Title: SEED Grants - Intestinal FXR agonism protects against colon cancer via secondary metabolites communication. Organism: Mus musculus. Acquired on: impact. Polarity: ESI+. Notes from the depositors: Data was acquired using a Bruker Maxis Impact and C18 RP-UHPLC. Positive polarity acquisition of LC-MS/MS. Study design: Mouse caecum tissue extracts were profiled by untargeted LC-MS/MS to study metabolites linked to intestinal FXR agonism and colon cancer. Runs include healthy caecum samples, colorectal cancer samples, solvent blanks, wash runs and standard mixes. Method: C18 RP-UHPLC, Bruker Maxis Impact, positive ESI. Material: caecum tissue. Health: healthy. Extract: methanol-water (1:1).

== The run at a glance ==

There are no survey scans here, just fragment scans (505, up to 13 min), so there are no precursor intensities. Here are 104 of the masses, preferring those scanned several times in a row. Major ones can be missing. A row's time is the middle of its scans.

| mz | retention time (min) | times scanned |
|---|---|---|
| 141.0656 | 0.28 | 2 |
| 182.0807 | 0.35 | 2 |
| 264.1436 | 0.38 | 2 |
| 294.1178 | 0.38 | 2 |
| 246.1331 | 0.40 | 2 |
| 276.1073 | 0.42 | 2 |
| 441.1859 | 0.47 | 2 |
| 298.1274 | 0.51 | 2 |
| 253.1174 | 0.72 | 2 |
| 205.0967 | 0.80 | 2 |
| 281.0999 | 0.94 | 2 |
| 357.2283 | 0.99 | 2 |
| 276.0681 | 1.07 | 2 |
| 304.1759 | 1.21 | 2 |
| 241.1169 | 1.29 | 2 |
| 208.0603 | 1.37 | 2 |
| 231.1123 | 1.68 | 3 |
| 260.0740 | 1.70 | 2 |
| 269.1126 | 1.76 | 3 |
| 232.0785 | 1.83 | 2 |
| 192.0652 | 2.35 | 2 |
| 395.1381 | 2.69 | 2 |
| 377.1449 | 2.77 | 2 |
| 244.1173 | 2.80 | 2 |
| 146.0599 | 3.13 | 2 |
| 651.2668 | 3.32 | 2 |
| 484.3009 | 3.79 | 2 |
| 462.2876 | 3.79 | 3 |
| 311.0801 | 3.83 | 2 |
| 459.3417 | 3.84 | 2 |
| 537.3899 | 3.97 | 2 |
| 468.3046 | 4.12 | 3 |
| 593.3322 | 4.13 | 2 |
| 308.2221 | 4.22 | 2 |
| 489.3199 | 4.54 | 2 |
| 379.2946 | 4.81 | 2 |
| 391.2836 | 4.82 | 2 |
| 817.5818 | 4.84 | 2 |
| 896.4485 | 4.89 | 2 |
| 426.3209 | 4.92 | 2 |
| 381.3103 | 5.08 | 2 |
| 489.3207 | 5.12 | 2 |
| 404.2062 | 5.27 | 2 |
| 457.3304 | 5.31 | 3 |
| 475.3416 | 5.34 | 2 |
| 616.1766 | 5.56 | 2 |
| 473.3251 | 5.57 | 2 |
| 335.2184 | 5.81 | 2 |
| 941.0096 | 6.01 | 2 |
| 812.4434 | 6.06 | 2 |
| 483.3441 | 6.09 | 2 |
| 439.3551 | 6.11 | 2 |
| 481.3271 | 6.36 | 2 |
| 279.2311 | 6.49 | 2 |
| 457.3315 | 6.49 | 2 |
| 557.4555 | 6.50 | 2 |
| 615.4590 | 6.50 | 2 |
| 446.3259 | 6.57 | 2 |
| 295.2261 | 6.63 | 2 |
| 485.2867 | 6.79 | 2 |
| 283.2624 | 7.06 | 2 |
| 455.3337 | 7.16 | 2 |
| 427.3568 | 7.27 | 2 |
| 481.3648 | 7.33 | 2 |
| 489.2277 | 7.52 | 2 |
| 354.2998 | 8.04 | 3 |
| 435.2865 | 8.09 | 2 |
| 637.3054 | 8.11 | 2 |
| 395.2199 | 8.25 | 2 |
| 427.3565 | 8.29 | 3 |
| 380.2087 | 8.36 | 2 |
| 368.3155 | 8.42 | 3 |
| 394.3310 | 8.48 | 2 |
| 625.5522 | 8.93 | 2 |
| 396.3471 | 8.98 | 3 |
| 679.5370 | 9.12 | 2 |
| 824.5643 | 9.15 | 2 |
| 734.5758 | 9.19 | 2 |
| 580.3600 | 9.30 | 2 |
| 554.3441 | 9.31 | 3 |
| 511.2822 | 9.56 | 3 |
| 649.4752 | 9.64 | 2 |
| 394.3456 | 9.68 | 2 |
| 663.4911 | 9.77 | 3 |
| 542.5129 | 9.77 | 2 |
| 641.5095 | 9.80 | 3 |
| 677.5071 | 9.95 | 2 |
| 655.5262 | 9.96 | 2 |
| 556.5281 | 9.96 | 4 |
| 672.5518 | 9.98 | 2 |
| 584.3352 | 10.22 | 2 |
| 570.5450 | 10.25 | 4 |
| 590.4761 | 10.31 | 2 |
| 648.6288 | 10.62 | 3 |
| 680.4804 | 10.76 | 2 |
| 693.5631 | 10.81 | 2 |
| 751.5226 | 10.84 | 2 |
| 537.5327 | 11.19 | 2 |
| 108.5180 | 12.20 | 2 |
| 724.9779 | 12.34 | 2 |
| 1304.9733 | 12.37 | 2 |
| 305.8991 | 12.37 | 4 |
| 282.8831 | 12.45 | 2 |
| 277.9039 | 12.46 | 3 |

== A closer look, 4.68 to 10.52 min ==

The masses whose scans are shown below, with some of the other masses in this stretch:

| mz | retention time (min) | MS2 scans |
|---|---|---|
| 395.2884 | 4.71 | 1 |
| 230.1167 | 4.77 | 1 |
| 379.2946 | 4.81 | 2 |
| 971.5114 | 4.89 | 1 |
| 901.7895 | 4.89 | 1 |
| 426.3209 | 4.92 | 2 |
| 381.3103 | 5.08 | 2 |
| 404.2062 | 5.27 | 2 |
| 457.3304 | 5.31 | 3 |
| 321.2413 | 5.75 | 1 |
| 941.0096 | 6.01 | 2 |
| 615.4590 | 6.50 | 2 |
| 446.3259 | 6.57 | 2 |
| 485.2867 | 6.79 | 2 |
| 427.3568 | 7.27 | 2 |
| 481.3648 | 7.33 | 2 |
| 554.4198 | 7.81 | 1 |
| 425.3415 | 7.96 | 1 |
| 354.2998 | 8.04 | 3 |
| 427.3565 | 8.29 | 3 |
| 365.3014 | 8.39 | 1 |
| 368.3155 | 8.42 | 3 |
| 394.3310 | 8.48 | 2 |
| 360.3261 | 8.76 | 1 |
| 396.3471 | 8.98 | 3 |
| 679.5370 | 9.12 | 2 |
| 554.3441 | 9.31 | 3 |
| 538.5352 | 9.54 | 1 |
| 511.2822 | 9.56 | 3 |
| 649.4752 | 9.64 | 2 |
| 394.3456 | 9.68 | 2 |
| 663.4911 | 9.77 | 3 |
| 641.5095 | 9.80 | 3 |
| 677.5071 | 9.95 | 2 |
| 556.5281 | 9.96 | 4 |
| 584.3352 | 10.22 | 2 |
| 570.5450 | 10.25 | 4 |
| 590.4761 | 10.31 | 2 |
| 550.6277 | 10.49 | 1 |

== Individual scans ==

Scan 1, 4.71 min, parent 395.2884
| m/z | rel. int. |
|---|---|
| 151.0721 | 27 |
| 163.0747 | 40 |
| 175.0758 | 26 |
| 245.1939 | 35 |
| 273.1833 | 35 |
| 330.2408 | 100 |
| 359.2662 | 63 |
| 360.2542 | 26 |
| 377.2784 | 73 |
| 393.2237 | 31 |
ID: Precursor loses H2O to 377.2784. No formula scored well. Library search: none.

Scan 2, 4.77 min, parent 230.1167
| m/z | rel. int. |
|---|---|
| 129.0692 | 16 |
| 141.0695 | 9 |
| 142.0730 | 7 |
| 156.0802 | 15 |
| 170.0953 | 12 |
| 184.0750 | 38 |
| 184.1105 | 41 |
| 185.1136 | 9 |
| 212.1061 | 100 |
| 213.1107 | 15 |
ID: Precursor loses H2O to 212.1061, CH2O2 to 184.1105, C2H6O to 184.0750, C2H4O2 to 170.0953. Small ions: 156.0802 C11H10N+, 141.0695 C11H9+, 129.0692 C10H9+. No formula scored well. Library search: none.

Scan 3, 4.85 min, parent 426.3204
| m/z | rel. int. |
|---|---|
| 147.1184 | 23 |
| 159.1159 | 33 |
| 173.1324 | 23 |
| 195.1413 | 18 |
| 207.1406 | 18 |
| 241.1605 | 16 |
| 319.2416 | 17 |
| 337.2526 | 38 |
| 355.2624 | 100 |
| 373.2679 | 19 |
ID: Composition C24H44NO5+; not identified further. This scan alone may not settle the call.

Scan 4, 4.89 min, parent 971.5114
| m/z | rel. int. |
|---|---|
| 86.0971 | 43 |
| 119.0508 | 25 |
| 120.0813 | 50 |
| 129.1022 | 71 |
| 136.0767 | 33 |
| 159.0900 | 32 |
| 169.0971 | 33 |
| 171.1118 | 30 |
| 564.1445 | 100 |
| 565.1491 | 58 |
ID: Small ions: 169.0971 C8H13N2O2+, 129.1022 C6H13N2O+. No formula scored well. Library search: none.

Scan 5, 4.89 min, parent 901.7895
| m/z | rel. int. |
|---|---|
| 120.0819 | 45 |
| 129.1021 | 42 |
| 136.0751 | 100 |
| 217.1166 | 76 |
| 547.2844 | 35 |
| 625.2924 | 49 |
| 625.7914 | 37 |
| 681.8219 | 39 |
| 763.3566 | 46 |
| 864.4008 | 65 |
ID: Small ions: 129.1021 C6H13N2O+. No formula scored well. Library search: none.

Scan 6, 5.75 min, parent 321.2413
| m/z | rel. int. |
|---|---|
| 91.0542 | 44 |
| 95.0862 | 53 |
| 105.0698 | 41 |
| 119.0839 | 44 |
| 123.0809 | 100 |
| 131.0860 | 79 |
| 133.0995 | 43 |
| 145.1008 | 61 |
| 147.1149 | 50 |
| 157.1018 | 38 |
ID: Composition C20H33O3+; not identified further.

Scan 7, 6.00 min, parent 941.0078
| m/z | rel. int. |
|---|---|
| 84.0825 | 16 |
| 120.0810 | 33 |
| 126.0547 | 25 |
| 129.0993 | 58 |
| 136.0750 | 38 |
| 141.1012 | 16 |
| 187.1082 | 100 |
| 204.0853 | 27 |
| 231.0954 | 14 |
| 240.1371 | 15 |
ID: Small ions: 126.0547 C6H8NO2+, 120.0810 C8H10N+. No formula scored well. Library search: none.

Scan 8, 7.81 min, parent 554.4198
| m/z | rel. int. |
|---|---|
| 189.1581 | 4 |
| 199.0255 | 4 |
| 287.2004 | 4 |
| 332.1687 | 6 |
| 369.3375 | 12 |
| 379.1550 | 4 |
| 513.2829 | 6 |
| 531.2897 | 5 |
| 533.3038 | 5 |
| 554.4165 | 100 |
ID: Ion formula probably C35H56NO4+.

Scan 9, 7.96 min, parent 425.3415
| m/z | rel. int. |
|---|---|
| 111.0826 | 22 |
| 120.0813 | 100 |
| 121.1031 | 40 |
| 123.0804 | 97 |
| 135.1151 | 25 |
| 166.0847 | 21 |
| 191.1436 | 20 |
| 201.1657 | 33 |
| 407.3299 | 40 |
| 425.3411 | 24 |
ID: Precursor loses H2O to 407.3299. Small ions: 123.0804 C8H11O+. No formula scored well. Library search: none.

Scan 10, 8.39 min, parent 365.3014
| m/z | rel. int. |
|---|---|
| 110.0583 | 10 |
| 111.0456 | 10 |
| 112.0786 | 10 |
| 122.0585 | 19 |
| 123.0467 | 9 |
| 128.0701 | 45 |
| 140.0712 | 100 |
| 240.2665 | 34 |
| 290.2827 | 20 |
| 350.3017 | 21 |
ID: Small ions: 128.0701 C6H10NO2+. No formula scored well. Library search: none.

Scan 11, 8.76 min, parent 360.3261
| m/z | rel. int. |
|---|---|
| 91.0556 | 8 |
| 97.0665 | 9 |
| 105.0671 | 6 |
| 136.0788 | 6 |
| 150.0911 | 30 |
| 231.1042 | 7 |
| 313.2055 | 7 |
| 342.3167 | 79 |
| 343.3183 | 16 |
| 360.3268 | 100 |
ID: Composition C24H42NO+; not identified further. This scan alone may not settle the call.

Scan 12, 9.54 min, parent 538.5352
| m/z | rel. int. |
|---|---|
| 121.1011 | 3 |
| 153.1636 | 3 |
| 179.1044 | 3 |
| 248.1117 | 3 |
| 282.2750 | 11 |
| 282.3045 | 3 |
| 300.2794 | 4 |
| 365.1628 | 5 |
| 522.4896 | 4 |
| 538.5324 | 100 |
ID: Small ions: 153.1636 C11H21+, 121.1011 C9H13+. No formula scored well. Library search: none.

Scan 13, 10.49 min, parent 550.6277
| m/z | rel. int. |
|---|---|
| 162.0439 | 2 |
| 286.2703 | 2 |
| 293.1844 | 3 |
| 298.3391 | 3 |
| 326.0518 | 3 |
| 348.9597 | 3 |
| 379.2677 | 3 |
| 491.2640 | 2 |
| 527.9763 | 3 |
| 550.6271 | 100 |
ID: Ion formula probably C38H80N+.

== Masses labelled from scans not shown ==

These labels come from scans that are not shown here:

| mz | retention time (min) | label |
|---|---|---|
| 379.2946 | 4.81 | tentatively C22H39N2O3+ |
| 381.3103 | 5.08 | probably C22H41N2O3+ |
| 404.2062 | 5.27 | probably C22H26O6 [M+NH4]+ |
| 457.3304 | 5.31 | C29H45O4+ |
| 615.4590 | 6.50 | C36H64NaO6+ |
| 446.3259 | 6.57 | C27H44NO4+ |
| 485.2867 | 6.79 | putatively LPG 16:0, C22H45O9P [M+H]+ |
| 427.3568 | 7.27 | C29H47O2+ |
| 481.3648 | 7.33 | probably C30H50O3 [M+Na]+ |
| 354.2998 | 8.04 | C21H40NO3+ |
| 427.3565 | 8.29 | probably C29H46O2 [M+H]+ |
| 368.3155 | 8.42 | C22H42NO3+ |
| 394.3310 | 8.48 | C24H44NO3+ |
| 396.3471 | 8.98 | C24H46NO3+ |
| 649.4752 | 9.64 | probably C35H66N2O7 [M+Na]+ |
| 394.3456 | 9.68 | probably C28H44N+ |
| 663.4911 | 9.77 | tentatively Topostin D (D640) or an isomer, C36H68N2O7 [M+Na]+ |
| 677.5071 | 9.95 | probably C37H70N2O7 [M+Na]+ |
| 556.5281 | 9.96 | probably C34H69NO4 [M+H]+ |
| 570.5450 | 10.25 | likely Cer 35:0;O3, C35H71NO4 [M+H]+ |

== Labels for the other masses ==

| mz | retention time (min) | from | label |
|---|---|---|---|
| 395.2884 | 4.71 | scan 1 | no label |
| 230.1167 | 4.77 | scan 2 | no label |
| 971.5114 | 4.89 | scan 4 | no label |
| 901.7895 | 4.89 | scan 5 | no label |
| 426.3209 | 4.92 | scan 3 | probably C24H44NO5+ |
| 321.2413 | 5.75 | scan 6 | probably C20H33O3+ |
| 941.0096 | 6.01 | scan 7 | no label |
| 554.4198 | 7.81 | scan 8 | tentatively C35H56NO4+ |
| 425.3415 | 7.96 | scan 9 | no label |
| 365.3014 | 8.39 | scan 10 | no label |
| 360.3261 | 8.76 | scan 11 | probably C24H42NO+ |
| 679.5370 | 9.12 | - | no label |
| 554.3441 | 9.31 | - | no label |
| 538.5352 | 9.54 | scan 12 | no label |
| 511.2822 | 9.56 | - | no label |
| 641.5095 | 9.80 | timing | probably [M+H]+ of the molecule that gives 663.4911 (tentatively Topostin D (D640) or an isomer) |
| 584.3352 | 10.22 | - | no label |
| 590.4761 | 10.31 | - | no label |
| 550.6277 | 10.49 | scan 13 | tentatively C38H80N+ |

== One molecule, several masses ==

- At 9.77 min, 2 masses probably come from one molecule, tentatively Topostin D (D640) or an isomer (C36H68N2O7): 663.4911 [M+Na]+ and 641.5095 [M+H]+.